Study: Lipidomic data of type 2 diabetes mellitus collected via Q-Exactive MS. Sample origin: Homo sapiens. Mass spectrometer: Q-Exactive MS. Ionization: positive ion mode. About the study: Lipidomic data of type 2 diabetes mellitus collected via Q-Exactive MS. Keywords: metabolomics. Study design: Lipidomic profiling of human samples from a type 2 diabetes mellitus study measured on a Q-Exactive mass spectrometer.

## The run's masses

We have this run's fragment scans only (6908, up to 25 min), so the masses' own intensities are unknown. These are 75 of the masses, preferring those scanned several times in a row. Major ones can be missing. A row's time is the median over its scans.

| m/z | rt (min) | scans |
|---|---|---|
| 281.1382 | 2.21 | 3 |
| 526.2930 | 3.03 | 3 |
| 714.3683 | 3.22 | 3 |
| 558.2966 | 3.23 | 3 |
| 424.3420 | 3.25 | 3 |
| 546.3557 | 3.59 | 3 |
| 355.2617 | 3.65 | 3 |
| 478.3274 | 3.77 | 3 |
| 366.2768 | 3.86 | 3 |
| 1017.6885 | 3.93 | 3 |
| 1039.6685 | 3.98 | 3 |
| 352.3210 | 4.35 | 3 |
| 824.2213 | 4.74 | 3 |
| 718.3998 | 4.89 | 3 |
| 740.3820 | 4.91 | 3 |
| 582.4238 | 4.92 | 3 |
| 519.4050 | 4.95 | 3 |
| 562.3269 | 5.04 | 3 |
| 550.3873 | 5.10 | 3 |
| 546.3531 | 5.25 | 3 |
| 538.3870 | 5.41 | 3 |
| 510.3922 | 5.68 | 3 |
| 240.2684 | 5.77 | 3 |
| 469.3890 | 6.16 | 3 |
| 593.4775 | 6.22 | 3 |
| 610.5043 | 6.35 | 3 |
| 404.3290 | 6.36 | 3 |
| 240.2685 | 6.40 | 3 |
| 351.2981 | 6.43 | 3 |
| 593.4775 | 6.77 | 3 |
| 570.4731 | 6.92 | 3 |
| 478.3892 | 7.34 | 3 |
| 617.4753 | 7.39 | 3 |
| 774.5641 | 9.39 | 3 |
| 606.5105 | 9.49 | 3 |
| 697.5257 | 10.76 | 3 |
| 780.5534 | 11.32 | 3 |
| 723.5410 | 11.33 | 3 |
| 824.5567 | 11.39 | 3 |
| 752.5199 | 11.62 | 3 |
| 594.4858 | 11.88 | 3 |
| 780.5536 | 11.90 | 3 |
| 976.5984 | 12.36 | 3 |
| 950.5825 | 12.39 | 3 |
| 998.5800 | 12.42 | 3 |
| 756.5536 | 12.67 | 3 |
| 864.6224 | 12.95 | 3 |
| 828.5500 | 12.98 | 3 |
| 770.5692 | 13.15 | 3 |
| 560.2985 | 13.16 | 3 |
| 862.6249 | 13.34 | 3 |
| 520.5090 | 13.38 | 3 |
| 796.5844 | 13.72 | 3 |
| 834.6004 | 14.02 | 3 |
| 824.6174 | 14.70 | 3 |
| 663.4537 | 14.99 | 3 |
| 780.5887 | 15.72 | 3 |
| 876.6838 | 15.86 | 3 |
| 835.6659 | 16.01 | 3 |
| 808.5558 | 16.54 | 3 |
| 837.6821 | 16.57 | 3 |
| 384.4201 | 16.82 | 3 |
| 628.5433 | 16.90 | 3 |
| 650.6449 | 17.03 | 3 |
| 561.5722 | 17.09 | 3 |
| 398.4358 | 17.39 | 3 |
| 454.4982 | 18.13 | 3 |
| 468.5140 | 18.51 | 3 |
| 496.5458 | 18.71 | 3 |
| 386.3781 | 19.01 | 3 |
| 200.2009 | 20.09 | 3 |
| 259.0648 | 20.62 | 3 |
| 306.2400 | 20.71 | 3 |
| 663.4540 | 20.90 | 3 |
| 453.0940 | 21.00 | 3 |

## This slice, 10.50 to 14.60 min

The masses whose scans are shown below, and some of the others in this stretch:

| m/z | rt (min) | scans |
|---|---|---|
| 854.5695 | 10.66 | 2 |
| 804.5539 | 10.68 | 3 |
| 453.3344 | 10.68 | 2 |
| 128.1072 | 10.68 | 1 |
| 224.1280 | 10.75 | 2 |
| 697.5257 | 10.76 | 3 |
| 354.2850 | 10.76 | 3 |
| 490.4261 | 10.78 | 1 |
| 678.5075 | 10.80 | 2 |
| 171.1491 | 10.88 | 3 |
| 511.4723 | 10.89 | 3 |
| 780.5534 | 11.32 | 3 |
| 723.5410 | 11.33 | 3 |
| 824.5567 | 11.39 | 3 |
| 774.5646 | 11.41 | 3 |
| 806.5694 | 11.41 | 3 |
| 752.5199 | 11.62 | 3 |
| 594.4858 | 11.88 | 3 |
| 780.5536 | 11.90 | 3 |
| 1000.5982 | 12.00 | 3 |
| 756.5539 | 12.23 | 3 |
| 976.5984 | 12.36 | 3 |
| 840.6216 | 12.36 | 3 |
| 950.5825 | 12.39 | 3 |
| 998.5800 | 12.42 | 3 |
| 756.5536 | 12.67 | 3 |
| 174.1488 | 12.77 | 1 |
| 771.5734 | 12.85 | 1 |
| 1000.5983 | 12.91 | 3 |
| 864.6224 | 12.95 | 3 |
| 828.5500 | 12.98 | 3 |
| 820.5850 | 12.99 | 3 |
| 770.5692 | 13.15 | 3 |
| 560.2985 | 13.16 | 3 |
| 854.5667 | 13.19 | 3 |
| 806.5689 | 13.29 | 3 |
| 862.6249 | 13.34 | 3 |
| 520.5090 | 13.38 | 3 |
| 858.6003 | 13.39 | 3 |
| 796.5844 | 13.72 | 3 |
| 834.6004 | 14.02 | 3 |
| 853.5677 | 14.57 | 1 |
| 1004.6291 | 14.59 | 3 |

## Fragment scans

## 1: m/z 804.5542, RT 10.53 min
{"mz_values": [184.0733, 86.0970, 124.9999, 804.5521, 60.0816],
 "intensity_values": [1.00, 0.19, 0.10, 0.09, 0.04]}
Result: Lipid: PC 38:7 (C46H78NO8P, [M+H]+).
Assigned peaks:
  804.5521: C46H79NO8P+ precursor
  184.0733: C5H15NO4P+
  124.9999: C2H6O4P+
  86.0970: C5H12N+

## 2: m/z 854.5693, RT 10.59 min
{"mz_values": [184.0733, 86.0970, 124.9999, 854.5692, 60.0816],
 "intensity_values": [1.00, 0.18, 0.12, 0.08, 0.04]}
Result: Level 3: PC 42:10 | C50H80NO8P | [M+H]+.
Assigned peaks:
  854.5692: C50H81NO8P+ precursor
  184.0733: C5H15NO4P+
  124.9999: C2H6O4P+
  86.0970: C5H12N+

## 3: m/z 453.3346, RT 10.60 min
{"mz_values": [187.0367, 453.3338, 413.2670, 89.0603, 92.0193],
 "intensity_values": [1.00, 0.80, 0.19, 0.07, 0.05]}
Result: Ion formula C28H46NaO3+; adduct and structure open. Another ion of the same compound would help confirm this. (p = 0.95).
Assigned peaks:
  453.3338: C28H46NaO3+ precursor
  187.0367: C9H8NaO3+

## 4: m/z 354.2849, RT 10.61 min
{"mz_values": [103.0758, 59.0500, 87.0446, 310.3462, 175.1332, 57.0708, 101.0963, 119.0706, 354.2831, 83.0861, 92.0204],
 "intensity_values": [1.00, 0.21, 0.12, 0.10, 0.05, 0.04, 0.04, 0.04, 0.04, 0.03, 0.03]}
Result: C17H40NO6+; most likely C17H36O6 as [M+NH4]+. No structure assigned. (p = 0.94). Likely class: Organooxygen compounds.
Assigned peaks:
  354.2831: C17H40NO6+ precursor
  175.1332: C9H19O3+
  103.0758: C5H11O2+
  87.0446: C4H7O2+
  59.0500: C3H7O+
  57.0708: C4H9+
Ranked candidates for C17H36O6 [M+NH4]+:
  CCCCOCCOCCOCOCCOCCOCCCC 42%
  not listed 58%

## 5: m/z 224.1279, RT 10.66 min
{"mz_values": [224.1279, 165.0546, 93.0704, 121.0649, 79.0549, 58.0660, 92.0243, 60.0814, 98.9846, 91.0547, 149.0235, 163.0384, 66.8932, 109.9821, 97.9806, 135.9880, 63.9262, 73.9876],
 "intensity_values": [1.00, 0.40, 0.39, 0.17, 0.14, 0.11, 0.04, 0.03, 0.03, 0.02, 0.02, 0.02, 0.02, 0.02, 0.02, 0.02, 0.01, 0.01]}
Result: Ion formula C12H18NO3+; adduct and structure open. (p = 1.00).
Assigned peaks:
  224.1279: C12H18NO3+ precursor
  165.0546: C9H9O3+ (loss of C3H9N)
  121.0649: C8H9O+ (loss of C4H9NO2)
  93.0704: C7H9+ (loss of C5H9NO3)
  91.0547: C7H7+ (loss of C5H11NO3)
  79.0549: C6H7+ (loss of C6H11NO3)
  60.0814: C3H10N+ (loss of C9H8O3)
  58.0660: C3H8N+ (loss of C9H10O3)
Ranked candidates for C12H18NO3 [M]+:
  tyrosine betaine, C[N+](C)(C)C(Cc1ccc(O)cc1)C(=O)O 10%
  C[N+](C)(C)CC(OC(=O)O)c1ccccc1 (in silico) 5%
  not listed 85%

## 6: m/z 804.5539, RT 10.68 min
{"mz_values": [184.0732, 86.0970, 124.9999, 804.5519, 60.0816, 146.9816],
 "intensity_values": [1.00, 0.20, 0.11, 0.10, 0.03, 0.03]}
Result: C46H79NO8P+; most likely C46H78NO8P as [M+H]+. No structure assigned. (p = 0.99). Likely class: Glycerophospholipids.
Assigned peaks:
  804.5519: C46H79NO8P+ precursor
  184.0732: C5H15NO4P+
  124.9999: C2H6O4P+
  86.0970: C5H12N+

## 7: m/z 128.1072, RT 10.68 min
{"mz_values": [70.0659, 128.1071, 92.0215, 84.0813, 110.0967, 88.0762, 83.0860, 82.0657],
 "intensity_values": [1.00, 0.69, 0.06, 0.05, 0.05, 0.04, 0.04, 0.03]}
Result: Ion formula C7H14NO+; adduct and structure open. (p = 0.99).
Assigned peaks:
  128.1071: C7H14NO+ precursor
  110.0967: C7H12N+ (loss of H2O)
  88.0762: C4H10NO+ (loss of C3H4)
  84.0813: C5H10N+ (loss of C2H4O)
  70.0659: C4H8N+ (loss of C3H6O)

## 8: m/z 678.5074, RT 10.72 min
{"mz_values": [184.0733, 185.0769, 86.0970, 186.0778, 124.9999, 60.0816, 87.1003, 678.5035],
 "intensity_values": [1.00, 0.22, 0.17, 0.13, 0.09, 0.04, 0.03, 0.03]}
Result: Fragments are those of a phosphatidylcholine. Mass fits PC 28:0, C36H72NO8P, as [M+H]+. Sum composition; the individual chains are not resolved.
Assigned peaks:
  678.5035: C36H73NO8P+ precursor
  184.0733: C5H15NO4P+
  124.9999: C2H6O4P+
  86.0970: C5H12N+

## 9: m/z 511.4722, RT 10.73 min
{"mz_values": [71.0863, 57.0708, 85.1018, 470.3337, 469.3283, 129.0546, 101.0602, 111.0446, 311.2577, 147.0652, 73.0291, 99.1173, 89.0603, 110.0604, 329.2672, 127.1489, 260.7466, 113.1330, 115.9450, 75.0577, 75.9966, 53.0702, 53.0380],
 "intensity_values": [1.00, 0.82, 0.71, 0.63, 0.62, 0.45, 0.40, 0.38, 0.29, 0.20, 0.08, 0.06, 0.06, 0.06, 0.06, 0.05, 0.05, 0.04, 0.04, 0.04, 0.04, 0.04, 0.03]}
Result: Ion formula C32H63O4+; adduct and structure open. (p = 0.99). Likely class: Fatty Acyls.
Assigned peaks:
  147.0652: C6H11O4+
  129.0546: C6H9O3+
  127.1489: C9H19+
  113.1330: C8H17+
  111.0446: C6H7O2+
  101.0602: C5H9O2+
  99.1173: C7H15+
  85.1018: C6H13+
  73.0291: C3H5O2+
  71.0863: C5H11+
  57.0708: C4H9+

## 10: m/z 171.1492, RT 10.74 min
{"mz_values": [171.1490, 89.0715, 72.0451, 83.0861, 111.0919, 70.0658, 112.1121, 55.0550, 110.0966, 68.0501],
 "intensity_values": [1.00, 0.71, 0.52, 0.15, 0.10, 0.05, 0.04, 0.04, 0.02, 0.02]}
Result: C9H19N2O+; most likely C9H18N2O as [M+H]+. No structure assigned. (p = 0.92).
Assigned peaks:
  171.1490: C9H19N2O+ precursor
  112.1121: C7H14N+ (loss of C2H5NO)
  111.0919: C6H11N2+ (loss of C3H8O)
  89.0715: C3H9N2O+ (loss of C6H10)
  83.0861: C6H11+ (loss of C3H8N2O)
  72.0451: C3H6NO+ (loss of C6H13N)
  70.0658: C4H8N+ (loss of C5H11NO)
  55.0550: C4H7+ (loss of C5H12N2O)
Ranked candidates for C9H18N2O [M+H]+:
  3-Cyclohexyl-1,1-dimethylurea, CN(C)C(=O)NC1CCCCC1 28%
  not listed 72%

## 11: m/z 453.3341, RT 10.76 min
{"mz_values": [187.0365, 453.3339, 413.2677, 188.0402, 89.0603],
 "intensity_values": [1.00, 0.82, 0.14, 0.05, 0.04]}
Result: Ion formula C28H46NaO3+; adduct and structure open. Another ion of the same compound would help confirm this. (p = 0.94).
Assigned peaks:
  453.3339: C28H46NaO3+ precursor
  187.0365: C9H8NaO3+

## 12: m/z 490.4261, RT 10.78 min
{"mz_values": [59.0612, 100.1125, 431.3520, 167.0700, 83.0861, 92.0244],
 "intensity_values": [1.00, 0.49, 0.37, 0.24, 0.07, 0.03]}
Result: Small ions: 100.1125 C6H14N+, 83.0861 C6H11+.

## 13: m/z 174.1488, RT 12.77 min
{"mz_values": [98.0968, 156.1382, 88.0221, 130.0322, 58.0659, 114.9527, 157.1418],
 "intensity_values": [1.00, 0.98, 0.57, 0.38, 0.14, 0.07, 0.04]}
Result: Ion formula C9H20NO2+; adduct and structure open. (p = 1.00).
Assigned peaks:
  156.1382: C9H18NO+ (loss of H2O)
  98.0968: C6H12N+ (loss of C3H8O2)
  58.0659: C3H8N+ (loss of C6H12O2)

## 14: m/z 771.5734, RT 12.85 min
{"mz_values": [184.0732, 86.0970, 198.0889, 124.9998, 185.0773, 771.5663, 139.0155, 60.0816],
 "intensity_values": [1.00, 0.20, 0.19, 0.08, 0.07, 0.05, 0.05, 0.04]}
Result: Best ion formula, uncertain: C43H81NO8P+.

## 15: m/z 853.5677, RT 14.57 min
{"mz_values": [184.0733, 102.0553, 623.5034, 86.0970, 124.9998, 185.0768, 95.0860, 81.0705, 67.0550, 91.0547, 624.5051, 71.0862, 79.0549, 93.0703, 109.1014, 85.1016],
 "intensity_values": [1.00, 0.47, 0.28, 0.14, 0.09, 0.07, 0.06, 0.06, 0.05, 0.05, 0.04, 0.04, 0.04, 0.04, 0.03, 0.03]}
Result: Small ions: 102.0553 C4H8NO2+, 95.0860 C7H11+, 91.0547 C7H7+, 86.0970 C5H12N+, 81.0705 C6H9+, 67.0550 C5H7+.

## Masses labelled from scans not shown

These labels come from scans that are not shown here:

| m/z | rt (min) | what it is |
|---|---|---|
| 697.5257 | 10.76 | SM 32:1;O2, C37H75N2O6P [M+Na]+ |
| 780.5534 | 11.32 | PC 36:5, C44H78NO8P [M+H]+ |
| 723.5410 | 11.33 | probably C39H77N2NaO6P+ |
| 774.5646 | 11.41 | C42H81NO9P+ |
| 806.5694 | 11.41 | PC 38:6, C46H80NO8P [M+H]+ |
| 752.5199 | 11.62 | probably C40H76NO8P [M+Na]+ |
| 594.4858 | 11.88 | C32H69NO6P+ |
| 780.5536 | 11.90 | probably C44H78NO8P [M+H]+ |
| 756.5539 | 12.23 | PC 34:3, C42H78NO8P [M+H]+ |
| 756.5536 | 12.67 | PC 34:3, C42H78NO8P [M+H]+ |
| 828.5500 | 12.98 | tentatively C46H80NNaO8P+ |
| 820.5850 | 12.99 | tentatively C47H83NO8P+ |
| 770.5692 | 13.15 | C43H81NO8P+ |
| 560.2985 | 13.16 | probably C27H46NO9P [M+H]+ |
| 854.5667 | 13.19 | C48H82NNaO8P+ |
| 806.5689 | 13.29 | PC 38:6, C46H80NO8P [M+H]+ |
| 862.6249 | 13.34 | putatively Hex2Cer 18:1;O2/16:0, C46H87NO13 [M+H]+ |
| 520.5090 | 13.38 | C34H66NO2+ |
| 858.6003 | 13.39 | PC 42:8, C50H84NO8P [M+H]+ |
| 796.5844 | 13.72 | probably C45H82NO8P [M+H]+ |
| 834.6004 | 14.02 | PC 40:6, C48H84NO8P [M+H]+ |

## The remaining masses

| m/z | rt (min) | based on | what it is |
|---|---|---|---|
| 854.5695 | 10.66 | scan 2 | PC 42:10, C50H80NO8P [M+H]+ |
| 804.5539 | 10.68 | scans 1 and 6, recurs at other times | PC 38:7, C46H78NO8P [M+H]+ (perhaps background, or a peak's tail) |
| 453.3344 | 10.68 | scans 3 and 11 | probably C28H46NaO3+ |
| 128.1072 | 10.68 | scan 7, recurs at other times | C7H14NO+ (perhaps background, or a peak's tail) |
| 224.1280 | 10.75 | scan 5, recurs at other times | C12H18NO3+ (perhaps background, or a peak's tail) |
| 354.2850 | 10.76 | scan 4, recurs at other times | probably C17H36O6 [M+NH4]+ (perhaps background, or a peak's tail) |
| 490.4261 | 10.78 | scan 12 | unknown |
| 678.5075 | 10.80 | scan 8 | PC 28:0, C36H72NO8P [M+H]+ |
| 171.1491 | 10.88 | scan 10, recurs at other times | probably C9H18N2O [M+H]+ (perhaps background, or a peak's tail) |
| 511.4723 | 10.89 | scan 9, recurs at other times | C32H63O4+ (perhaps background, or a peak's tail) |
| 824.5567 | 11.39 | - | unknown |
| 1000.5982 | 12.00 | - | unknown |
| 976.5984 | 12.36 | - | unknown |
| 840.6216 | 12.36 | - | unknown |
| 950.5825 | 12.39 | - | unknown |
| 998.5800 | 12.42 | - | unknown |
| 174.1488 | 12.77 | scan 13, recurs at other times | C9H20NO2+ (perhaps background, or a peak's tail) |
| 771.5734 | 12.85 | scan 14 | perhaps an isotope peak of C43H81NO8P+ |
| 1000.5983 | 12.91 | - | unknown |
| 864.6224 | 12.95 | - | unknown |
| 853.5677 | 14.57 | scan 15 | unknown |
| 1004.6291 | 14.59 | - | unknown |